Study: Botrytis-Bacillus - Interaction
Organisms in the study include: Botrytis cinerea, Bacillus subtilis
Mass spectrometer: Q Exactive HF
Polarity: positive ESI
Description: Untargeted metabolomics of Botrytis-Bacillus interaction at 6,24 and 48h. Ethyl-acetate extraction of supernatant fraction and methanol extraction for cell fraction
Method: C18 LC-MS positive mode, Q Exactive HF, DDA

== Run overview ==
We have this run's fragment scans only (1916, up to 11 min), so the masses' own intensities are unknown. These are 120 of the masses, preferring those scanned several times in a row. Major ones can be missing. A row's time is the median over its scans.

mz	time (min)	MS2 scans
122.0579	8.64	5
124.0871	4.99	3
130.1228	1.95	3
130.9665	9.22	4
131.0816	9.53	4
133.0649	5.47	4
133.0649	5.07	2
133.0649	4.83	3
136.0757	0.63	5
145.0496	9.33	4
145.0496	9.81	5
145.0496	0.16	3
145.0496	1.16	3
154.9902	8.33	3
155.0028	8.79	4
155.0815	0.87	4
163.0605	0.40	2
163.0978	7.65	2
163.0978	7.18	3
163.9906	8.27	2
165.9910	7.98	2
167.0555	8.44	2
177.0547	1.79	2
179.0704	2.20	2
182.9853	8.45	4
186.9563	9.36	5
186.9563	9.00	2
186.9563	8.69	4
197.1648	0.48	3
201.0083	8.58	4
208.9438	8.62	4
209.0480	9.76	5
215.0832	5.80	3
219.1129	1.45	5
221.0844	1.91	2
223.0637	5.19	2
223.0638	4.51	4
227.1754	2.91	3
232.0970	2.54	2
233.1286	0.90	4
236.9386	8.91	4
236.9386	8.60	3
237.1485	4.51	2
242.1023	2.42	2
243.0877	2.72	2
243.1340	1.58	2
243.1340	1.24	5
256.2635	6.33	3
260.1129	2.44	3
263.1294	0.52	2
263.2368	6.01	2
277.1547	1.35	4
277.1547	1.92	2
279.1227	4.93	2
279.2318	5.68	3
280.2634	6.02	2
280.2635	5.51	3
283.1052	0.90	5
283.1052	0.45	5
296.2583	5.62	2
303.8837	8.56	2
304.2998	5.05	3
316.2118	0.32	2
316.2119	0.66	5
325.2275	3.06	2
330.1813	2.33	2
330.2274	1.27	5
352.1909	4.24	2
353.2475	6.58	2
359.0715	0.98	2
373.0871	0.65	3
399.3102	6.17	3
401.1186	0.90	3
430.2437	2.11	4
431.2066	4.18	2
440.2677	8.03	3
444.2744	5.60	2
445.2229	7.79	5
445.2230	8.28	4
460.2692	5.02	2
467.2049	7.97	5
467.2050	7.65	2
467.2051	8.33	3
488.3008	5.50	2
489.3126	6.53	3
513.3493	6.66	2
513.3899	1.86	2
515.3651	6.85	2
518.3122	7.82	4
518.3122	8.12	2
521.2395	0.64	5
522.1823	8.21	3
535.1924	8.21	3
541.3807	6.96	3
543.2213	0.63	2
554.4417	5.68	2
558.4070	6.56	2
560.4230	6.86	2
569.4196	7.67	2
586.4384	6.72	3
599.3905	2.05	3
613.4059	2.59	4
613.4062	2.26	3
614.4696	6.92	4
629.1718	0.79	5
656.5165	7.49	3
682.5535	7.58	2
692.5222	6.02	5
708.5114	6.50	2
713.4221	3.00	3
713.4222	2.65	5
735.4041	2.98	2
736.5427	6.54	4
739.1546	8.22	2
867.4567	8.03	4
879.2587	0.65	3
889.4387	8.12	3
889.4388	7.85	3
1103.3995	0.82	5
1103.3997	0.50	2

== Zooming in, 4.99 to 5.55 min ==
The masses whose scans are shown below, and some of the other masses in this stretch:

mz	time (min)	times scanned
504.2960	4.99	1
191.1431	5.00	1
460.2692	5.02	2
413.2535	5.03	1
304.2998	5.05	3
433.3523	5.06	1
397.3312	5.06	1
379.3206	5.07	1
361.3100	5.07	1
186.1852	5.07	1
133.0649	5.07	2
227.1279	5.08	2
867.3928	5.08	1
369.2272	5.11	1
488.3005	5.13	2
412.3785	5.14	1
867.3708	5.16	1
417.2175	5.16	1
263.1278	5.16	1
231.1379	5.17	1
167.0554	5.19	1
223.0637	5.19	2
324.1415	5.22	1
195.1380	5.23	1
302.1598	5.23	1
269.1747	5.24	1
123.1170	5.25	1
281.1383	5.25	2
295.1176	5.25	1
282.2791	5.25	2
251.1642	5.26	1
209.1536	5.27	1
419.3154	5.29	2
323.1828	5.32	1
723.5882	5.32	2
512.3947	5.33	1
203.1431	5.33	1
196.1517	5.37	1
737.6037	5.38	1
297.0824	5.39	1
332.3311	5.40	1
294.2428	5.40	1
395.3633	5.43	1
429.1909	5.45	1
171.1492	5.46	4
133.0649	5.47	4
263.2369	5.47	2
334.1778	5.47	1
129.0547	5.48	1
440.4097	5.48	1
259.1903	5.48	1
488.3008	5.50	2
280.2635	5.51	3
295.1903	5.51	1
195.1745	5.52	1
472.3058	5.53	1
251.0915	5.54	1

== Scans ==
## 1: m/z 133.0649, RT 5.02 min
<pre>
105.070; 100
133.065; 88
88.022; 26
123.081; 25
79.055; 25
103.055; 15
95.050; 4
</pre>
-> Composition C9H9O+; not identified further. Likely class: Benzene and substituted derivatives.
Annotated peaks: 133.065 C9H9O+ (precursor) | 105.070 C8H9+ (loss of CO) | 103.055 C8H7+ (loss of CH2O) | 95.050 C6H7O+ (loss of C3H2) | 79.055 C6H7+ (loss of C3H2O)

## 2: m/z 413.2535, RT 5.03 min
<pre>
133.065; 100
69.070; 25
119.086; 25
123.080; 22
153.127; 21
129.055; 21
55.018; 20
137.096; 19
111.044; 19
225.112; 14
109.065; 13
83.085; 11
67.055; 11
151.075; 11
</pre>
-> Likely formula C22H36O7 ([M+H]+, ion C22H37O7+).
Annotated peaks: 225.112 C12H17O4+ | 153.127 C10H17O+ | 137.096 C9H13O+ | 133.065 C9H9O+ | 129.055 C6H9O3+ | 123.080 C8H11O+ | 119.086 C9H11+ | 111.044 C6H7O2+ | 109.065 C7H9O+ | 83.085 C6H11+ | 69.070 C5H9+ | 67.055 C5H7+ | 55.018 C3H3O+

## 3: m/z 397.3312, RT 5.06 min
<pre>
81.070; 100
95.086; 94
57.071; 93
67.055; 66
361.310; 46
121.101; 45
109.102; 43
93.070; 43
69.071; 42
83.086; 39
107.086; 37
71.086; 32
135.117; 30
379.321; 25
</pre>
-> Composition C24H45O4+; not identified further.
Annotated peaks: 379.321 C24H43O3+ (loss of H2O) | 361.310 C24H41O2+ (loss of 2 H2O) | 135.117 C10H15+ | 121.101 C9H13+ | 109.102 C8H13+ | 107.086 C8H11+ | 95.086 C7H11+ | 93.070 C7H9+ | 83.086 C6H11+ | 81.070 C6H9+ | 71.086 C5H11+ | 69.071 C5H9+ | 67.055 C5H7+ | 57.071 C4H9+

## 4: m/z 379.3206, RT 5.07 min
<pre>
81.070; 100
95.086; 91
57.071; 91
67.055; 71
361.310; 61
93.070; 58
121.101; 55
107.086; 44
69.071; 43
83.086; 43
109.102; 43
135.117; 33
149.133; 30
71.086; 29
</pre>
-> Composition C24H43O3+; not identified further.
Annotated peaks: 361.310 C24H41O2+ (loss of H2O) | 149.133 C11H17+ | 135.117 C10H15+ | 121.101 C9H13+ | 109.102 C8H13+ | 107.086 C8H11+ | 95.086 C7H11+ | 93.070 C7H9+ | 83.086 C6H11+ | 81.070 C6H9+ | 71.086 C5H11+ | 69.071 C5H9+ | 67.055 C5H7+ | 57.071 C4H9+

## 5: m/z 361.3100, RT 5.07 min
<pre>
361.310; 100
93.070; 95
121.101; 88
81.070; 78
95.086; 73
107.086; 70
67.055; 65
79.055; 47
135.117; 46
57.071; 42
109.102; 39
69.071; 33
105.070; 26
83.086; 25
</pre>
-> Composition C24H41O2+; not identified further. Likely class: Fatty Acyls.
Annotated peaks: 361.310 C24H41O2+ (precursor) | 135.117 C10H15+ | 121.101 C9H13+ | 109.102 C8H13+ | 107.086 C8H11+ | 105.070 C8H9+ | 95.086 C7H11+ | 93.070 C7H9+ | 83.086 C6H11+ | 81.070 C6H9+ | 79.055 C6H7+ | 69.071 C5H9+ | 67.055 C5H7+ | 57.071 C4H9+

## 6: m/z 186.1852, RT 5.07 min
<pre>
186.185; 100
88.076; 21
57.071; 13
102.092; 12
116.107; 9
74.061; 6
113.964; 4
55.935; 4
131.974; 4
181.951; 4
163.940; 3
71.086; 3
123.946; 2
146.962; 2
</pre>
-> Likely undecanamide, CCCCCCCCCCC(N)=O or a close isomer (C11H23NO, [M+H]+). Likely class: Fatty Acyls.
Annotated peaks: 186.185 C11H24NO+ (precursor) | 116.107 C6H14NO+ (loss of C5H10) | 102.092 C5H12NO+ (loss of C6H12) | 88.076 C4H10NO+ (loss of C7H14) | 74.061 C3H8NO+ | 71.086 C5H11+ | 57.071 C4H9+

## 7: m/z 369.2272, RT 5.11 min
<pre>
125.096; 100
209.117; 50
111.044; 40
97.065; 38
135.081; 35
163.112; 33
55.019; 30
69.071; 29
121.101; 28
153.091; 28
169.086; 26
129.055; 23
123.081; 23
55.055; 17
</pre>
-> Likely formula C20H32O6 ([M+H]+, ion C20H33O6+).
Annotated peaks: 209.117 C12H17O3+ | 169.086 C9H13O3+ | 163.112 C11H15O+ | 153.091 C9H13O2+ | 135.081 C9H11O+ | 129.055 C6H9O3+ | 125.096 C8H13O+ | 123.081 C8H11O+ | 121.101 C9H13+ | 111.044 C6H7O2+ | 97.065 C6H9O+ | 69.071 C5H9+ | 55.055 C4H7+ | 55.019 C3H3O+

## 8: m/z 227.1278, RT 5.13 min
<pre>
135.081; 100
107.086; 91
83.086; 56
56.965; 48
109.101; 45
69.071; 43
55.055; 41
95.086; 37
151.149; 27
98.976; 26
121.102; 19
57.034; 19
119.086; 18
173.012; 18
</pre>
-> Mass differences fit C5H8O4 to 95.086. Low-mass fragments fit 151.149 C11H19+, 135.081 C9H11O+, 121.102 C9H13+, 119.086 C9H11+, 109.101 C8H13+, 107.086 C8H11+, 95.086 C7H11+, 83.086 C6H11+. Formula: undetermined. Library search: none.

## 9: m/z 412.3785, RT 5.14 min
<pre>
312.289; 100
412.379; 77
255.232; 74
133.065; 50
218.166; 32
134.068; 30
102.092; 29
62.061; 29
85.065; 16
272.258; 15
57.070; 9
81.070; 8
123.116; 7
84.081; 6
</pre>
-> Likely formula C25H49NO3 ([M+H]+, ion C25H50NO3+). Likely class: Fatty Acyls.
Structure candidates for C25H49NO3 [M+H]+, most likely first: CCCCCCCCCCCCCC(=O)OCCN1C(C)(C)CC(O)CC1(C)C (in silico): 18% | not listed: 82%
Annotated peaks: 412.379 C25H50NO3+ (precursor) | 312.289 C19H38NO2+ | 272.258 C16H34NO2+ | 255.232 C16H31O2+ | 133.065 C9H9O+ | 123.116 C9H15+ | 102.092 C5H12NO+ | 85.065 C5H9O+ | 84.081 C5H10N+ | 81.070 C6H9+ | 62.061 C2H8NO+ | 57.070 C4H9+

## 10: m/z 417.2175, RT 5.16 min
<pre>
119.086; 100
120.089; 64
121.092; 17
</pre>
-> Formula only (level 4): C26H28N2O3, [M+H]+.
Annotated peaks: 119.086 C9H11+

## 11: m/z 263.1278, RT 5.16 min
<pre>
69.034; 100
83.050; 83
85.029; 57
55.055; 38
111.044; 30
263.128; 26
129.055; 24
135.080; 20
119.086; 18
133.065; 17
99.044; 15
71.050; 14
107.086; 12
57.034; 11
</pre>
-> Composition C15H19O4+; not identified further.
Annotated peaks: 263.128 C15H19O4+ (precursor) | 135.080 C9H11O+ | 133.065 C9H9O+ | 129.055 C6H9O3+ | 119.086 C9H11+ | 111.044 C6H7O2+ | 107.086 C8H11+ | 99.044 C5H7O2+ | 85.029 C4H5O2+ | 83.050 C5H7O+ | 71.050 C4H7O+ | 69.034 C4H5O+ | 57.034 C3H5O+ | 55.055 C4H7+

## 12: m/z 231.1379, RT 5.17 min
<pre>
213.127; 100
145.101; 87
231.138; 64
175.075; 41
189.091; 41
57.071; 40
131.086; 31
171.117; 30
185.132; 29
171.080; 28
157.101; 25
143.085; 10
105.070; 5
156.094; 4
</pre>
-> Composition C15H19O2+; not identified further.
Annotated peaks: 231.138 C15H19O2+ (precursor) | 213.127 C15H17O+ (loss of H2O) | 189.091 C12H13O2+ (loss of C3H6) | 185.132 C14H17+ (loss of CH2O2) | 175.075 C11H11O2+ (loss of C4H8) | 171.117 C13H15+ (loss of C2H4O2) | 171.080 C12H11O+ (loss of C3H8O) | 157.101 C12H13+ (loss of C3H6O2) | 145.101 C11H13+ (loss of C4H6O2) | 143.085 C11H11+ (loss of C4H8O2) | 131.086 C10H11+ | 105.070 C8H9+ | 57.071 C4H9+

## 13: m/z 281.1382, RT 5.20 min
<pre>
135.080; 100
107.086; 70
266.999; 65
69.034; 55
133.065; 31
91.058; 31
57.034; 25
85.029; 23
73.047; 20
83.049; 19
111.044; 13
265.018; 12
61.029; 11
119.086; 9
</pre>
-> Composition C15H21O5+; not identified further.
Structure candidates, most likely first: Cc1ccc(C2OC(CO)C(O)C(C(O)CO)O2)cc1C as [M+H-H2O]+: 8% | Cc1ccc(C2OCC3OCC(O)C(O)C3O2)cc1C as [M+H]+ (in silico): 4% | not listed: 88%
Annotated peaks: 135.080 C9H11O+ | 133.065 C9H9O+ | 119.086 C9H11+ | 111.044 C6H7O2+ | 107.086 C8H11+ | 85.029 C4H5O2+ | 83.049 C5H7O+ | 69.034 C4H5O+ | 61.029 C2H5O2+ | 57.034 C3H5O+

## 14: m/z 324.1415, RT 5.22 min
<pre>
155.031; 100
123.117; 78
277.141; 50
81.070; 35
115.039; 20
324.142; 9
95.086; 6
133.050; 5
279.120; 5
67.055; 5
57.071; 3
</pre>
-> Likely formula C14H23NO6 ([M+Na]+, ion C14H23NNaO6+). Likely class: Fatty Acyls.
Annotated peaks: 324.142 C14H23NNaO6+ (precursor) | 279.120 C13H20NaO5+ (loss of CH3NO) | 155.031 C5H8NaO4+ | 133.050 C5H9O4+ | 123.117 C9H15+ | 115.039 C5H7O3+ | 95.086 C7H11+ | 81.070 C6H9+ | 67.055 C5H7+

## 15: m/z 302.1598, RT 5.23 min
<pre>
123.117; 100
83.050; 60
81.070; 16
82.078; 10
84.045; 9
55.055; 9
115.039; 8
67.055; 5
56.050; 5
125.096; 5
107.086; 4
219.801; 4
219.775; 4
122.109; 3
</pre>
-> Comes out with scan 14, and together they fit one molecule, C14H23NO6, as [M+Na]+ there and [M+H]+ here. The ion is then C14H24NO6+.
Annotated peaks: 125.096 C8H13O+ | 123.117 C9H15+ | 115.039 C5H7O3+ | 107.086 C8H11+ | 84.045 C4H6NO+ | 83.050 C5H7O+ | 81.070 C6H9+ | 67.055 C5H7+ | 56.050 C3H6N+ | 55.055 C4H7+

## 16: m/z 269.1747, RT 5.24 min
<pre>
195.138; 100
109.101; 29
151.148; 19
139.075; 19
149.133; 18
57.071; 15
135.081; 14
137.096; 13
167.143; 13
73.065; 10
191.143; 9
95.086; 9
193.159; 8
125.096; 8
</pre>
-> Likely formula C15H24O4 ([M+H]+, ion C15H25O4+).
Annotated peaks: 195.138 C12H19O2+ (loss of C3H6O2) | 193.159 C13H21O+ (loss of C2H4O3) | 191.143 C13H19O+ (loss of C2H6O3) | 167.143 C11H19O+ | 151.148 C11H19+ | 149.133 C11H17+ | 139.075 C8H11O2+ | 137.096 C9H13O+ | 135.081 C9H11O+ | 125.096 C8H13O+ | 109.101 C8H13+ | 95.086 C7H11+ | 73.065 C4H9O+ | 57.071 C4H9+

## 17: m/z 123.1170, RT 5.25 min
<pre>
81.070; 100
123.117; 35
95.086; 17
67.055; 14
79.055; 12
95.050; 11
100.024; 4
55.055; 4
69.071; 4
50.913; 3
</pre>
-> Composition C9H15+; not identified further.
Annotated peaks: 123.117 C9H15+ (precursor) | 95.086 C7H11+ (loss of C2H4) | 81.070 C6H9+ (loss of C3H6) | 79.055 C6H7+ (loss of C3H8) | 69.071 C5H9+ (loss of C4H6) | 67.055 C5H7+ (loss of C4H8) | 55.055 C4H7+ (loss of C5H8)

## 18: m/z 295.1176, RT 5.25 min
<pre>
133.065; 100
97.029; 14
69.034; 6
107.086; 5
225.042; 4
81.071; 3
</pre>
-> Composition C15H19O6+; not identified further.
Annotated peaks: 133.065 C9H9O+ | 107.086 C8H11+ | 97.029 C5H5O2+ | 69.034 C4H5O+

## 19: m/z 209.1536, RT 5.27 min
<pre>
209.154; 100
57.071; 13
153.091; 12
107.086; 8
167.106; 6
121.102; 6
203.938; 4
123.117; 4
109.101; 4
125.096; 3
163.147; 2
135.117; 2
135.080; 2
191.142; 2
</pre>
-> Composition C13H21O2+; not identified further.
Annotated peaks: 209.154 C13H21O2+ (precursor) | 167.106 C10H15O2+ (loss of C3H6) | 153.091 C9H13O2+ (loss of C4H8) | 135.117 C10H15+ (loss of C3H6O2) | 135.080 C9H11O+ (loss of C4H10O) | 125.096 C8H13O+ (loss of C5H8O) | 123.117 C9H15+ (loss of C4H6O2) | 121.102 C9H13+ (loss of C4H8O2) | 109.101 C8H13+ | 107.086 C8H11+ | 57.071 C4H9+

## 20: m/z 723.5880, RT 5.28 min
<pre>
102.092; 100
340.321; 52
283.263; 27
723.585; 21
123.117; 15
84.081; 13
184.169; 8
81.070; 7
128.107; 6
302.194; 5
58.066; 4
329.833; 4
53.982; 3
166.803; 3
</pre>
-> Best ion formula, uncertain: C42H79N2O7+.
Annotated peaks: 723.585 C42H79N2O7+ (precursor) | 340.321 C21H42NO2+ | 283.263 C18H35O2+ | 128.107 C7H14NO+ | 123.117 C9H15+ | 102.092 C5H12NO+ | 84.081 C5H10N+ | 81.070 C6H9+ | 58.066 C3H8N+

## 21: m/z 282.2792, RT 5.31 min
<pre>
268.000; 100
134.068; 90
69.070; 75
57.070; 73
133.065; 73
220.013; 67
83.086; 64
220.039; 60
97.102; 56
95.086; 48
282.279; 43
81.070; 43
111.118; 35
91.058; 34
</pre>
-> Composition C18H36NO+; not identified further.

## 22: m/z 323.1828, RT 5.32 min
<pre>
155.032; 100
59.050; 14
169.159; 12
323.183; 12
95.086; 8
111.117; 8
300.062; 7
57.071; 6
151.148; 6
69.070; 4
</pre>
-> Best ion formula, uncertain: C16H28NaO5+.
Annotated peaks: 323.183 C16H28NaO5+ (precursor) | 169.159 C11H21O+ | 155.032 C5H8NaO4+ | 151.148 C11H19+ | 111.117 C8H15+ | 95.086 C7H11+ | 59.050 C3H7O+ | 57.071 C4H9+

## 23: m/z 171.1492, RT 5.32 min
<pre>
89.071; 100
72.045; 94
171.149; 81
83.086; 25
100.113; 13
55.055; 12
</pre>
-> Likely formula C9H18N2O ([M+H]+, ion C9H19N2O+).
Structure candidates for C9H18N2O [M+H]+, most likely first: 3-Cyclohexyl-1,1-dimethylurea, CN(C)C(=O)NC1CCCCC1: 28% | not listed: 72%
Annotated peaks: 171.149 C9H19N2O+ (precursor) | 100.113 C6H14N+ (loss of C3H5NO) | 89.071 C3H9N2O+ (loss of C6H10) | 83.086 C6H11+ (loss of C3H8N2O) | 72.045 C3H6NO+ (loss of C6H13N) | 55.055 C4H7+

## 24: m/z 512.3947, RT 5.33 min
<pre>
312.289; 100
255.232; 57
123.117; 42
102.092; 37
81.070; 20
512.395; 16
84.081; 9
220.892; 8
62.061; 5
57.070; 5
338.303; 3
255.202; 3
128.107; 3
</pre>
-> Best ion formula, uncertain: C29H54NO6+.
Annotated peaks: 512.395 C29H54NO6+ (precursor) | 312.289 C19H38NO2+ | 255.232 C16H31O2+ | 123.117 C9H15+ | 102.092 C5H12NO+ | 84.081 C5H10N+ | 81.070 C6H9+ | 62.061 C2H8NO+ | 57.070 C4H9+

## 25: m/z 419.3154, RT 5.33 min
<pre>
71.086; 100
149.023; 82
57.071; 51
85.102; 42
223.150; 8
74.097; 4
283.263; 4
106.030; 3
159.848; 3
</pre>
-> Likely formula C26H42O4 ([M+H]+, ion C26H43O4+). Likely class: Benzene and substituted derivatives.
Annotated peaks: 283.263 C18H35O2+ | 149.023 C8H5O3+ | 85.102 C6H13+ | 71.086 C5H11+ | 57.071 C4H9+

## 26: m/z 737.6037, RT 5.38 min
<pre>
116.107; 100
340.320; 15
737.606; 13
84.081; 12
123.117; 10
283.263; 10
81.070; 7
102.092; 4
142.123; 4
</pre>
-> Low-mass fragments fit 123.117 C9H15+, 116.107 C6H14NO+, 84.081 C5H10N+, 81.070 C6H9+. Formula: undetermined. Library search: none.

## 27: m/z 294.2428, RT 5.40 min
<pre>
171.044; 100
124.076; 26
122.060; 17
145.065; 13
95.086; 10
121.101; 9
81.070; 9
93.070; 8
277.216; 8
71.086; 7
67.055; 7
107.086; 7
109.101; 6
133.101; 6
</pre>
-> Composition C18H32NO2+; not identified further.

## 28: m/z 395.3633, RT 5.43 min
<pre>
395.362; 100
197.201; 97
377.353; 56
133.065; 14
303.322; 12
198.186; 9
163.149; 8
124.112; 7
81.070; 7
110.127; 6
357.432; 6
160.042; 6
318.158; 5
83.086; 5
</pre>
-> Best ion formula, uncertain: C24H47N2O2+.
Structure candidates for C24H46N2O2 [M+H]+, most likely first: 1,14-diazacyclohexacosane-2,15-dione, O=C1CCCCCCCCCCCNC(=O)CCCCCCCCCCCN1: 35% | not listed: 65%
Annotated peaks: 395.362 C24H47N2O2+ (precursor) | 377.353 C24H45N2O+ (loss of H2O) | 198.186 C12H24NO+ | 197.201 C12H25N2+ | 163.149 C12H19+ | 133.065 C9H9O+ | 124.112 C8H14N+ | 83.086 C6H11+ | 81.070 C6H9+

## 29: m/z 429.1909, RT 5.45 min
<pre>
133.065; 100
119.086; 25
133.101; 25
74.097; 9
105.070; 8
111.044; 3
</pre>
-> Best ion formula, uncertain: C24H29O7+.
Annotated peaks: 133.101 C10H13+ | 133.065 C9H9O+ | 119.086 C9H11+ | 105.070 C8H9+

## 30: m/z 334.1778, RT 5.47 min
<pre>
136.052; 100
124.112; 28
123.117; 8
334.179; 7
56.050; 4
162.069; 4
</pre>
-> Ranked ion formulas (unconfirmed): C15H29NO5P+, score 0.67. Top candidate: [M+H]+ of C15H28NO5P. Assuming C15H29NO5P+: fragments: 124.112 C8H14N+, 123.117 C9H15+, 56.050 C3H6N+. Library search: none.

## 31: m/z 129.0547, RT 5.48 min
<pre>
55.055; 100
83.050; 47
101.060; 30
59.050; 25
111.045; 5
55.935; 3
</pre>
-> Composition C6H9O3+; not identified further. Likely class: Lactones. Possibly formed in the source.
Annotated peaks: 111.045 C6H7O2+ (loss of H2O) | 101.060 C5H9O2+ (loss of CO) | 83.050 C5H7O+ (loss of CH2O2) | 59.050 C3H7O+ (loss of C3H2O2) | 55.055 C4H7+ (loss of C2H2O3)

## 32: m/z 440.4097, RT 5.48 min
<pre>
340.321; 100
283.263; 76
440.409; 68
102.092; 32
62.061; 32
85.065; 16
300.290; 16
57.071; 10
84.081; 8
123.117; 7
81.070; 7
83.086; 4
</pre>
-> Likely formula C27H53NO3 ([M+H]+, ion C27H54NO3+). Likely class: Fatty Acyls.
Structure candidates for C27H53NO3 [M+H]+, most likely first: CCCCCCCCCCCCCCCC(=O)OCCN1C(C)(C)CC(O)CC1(C)C (in silico): 20% | not listed: 80%
Annotated peaks: 440.409 C27H54NO3+ (precursor) | 340.321 C21H42NO2+ | 300.290 C18H38NO2+ | 283.263 C18H35O2+ | 123.117 C9H15+ | 102.092 C5H12NO+ | 85.065 C5H9O+ | 84.081 C5H10N+ | 81.070 C6H9+ | 62.061 C2H8NO+ | 57.071 C4H9+

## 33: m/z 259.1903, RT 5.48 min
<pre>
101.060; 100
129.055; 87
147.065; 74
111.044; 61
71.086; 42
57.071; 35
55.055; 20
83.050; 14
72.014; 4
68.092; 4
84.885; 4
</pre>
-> Likely Mono(2-ethylhexyl) adipate, CCCCC(CC)COC(=O)CCCCC(=O)O or a close isomer (C14H26O4, [M+H]+). Likely class: Fatty Acyls.
Structure candidates for C14H26O4 [M+H]+, most likely first: Mono(2-ethylhexyl) adipate, CCCCC(CC)COC(=O)CCCCC(=O)O: 20% | Diisobutyl adipate, CC(C)COC(=O)CCCCC(=O)OCC(C)C: 4% | not listed: 76%
Annotated peaks: 147.065 C6H11O4+ | 129.055 C6H9O3+ | 111.044 C6H7O2+ | 101.060 C5H9O2+ | 83.050 C5H7O+ | 71.086 C5H11+ | 57.071 C4H9+ | 55.055 C4H7+

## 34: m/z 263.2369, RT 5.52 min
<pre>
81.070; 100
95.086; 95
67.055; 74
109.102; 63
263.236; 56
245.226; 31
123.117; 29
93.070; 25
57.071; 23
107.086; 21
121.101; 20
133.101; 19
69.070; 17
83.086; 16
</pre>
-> Composition C18H31O+; not identified further. Likely class: Fatty Acyls.
Annotated peaks: 263.236 C18H31O+ (precursor) | 245.226 C18H29+ (loss of H2O) | 133.101 C10H13+ | 123.117 C9H15+ | 121.101 C9H13+ | 109.102 C8H13+ | 107.086 C8H11+ | 95.086 C7H11+ | 93.070 C7H9+ | 83.086 C6H11+ | 81.070 C6H9+ | 69.070 C5H9+ | 67.055 C5H7+ | 57.071 C4H9+

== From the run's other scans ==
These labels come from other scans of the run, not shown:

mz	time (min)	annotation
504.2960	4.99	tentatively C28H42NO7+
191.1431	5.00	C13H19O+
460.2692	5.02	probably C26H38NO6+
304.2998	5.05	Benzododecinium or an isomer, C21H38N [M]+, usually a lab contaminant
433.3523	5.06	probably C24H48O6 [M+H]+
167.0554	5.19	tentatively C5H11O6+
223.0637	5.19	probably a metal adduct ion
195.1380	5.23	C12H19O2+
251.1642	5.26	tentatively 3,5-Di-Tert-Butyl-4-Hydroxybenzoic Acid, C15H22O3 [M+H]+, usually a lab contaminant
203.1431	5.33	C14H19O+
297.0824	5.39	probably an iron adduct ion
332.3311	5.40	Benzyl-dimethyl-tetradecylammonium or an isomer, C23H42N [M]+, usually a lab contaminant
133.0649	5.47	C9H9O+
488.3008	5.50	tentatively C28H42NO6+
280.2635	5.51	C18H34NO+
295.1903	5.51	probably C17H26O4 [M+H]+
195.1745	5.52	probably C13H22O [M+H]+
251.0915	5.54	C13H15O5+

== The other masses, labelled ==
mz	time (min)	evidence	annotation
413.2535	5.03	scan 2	probably C22H36O7 [M+H]+
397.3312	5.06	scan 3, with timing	probably [M+H-2H2O]+ of the molecule that gives 433.3523 (C24H48O6)
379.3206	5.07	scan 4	C24H43O3+
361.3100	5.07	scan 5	C24H41O2+
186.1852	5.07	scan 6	likely undecanamide or an isomer, C11H23NO [M+H]+
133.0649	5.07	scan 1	C9H9O+
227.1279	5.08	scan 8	unlabelled
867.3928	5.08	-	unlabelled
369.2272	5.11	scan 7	probably C20H32O6 [M+H]+
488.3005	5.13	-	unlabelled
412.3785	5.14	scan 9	probably C25H49NO3 [M+H]+
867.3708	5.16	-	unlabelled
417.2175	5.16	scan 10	probably C26H28N2O3 [M+H]+
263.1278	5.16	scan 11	C15H19O4+
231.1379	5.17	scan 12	C15H19O2+
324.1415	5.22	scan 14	probably C14H23NO6 [M+Na]+
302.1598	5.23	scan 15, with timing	probably [M+H]+ of the molecule that gives 324.1415 (C14H23NO6)
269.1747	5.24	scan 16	probably C15H24O4 [M+H]+
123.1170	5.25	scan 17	C9H15+
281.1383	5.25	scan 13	C15H21O5+
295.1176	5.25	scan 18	C15H19O6+
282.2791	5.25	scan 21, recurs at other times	probably C18H36NO+ (perhaps background, or a peak's tail)
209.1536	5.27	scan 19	C13H21O2+
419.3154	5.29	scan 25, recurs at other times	probably C26H42O4 [M+H]+ (perhaps background, or a peak's tail)
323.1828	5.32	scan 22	tentatively C16H28NaO5+
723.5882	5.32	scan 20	tentatively C42H79N2O7+
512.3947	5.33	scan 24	tentatively C29H54NO6+
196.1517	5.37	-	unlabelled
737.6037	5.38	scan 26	unlabelled
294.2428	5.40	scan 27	probably C18H32NO2+
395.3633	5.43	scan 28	tentatively C24H47N2O2+
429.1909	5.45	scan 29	tentatively C24H29O7+
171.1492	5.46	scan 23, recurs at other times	probably C9H18N2O [M+H]+ (perhaps background, or a peak's tail)
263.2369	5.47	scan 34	C18H31O+
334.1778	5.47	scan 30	unlabelled
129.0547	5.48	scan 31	C6H9O3+
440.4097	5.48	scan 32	probably C27H53NO3 [M+H]+
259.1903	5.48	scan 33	likely Mono(2-ethylhexyl) adipate or an isomer, C14H26O4 [M+H]+, usually a lab contaminant
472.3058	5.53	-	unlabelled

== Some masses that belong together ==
- At 5.06 min, 2 masses probably come from one molecule, C24H48O6: 433.3523 [M+H]+ and 397.3312 [M+H-2H2O]+.
- At 5.22 min, 2 masses probably come from one molecule, C14H23NO6: 324.1415 [M+Na]+ and 302.1598 [M+H]+.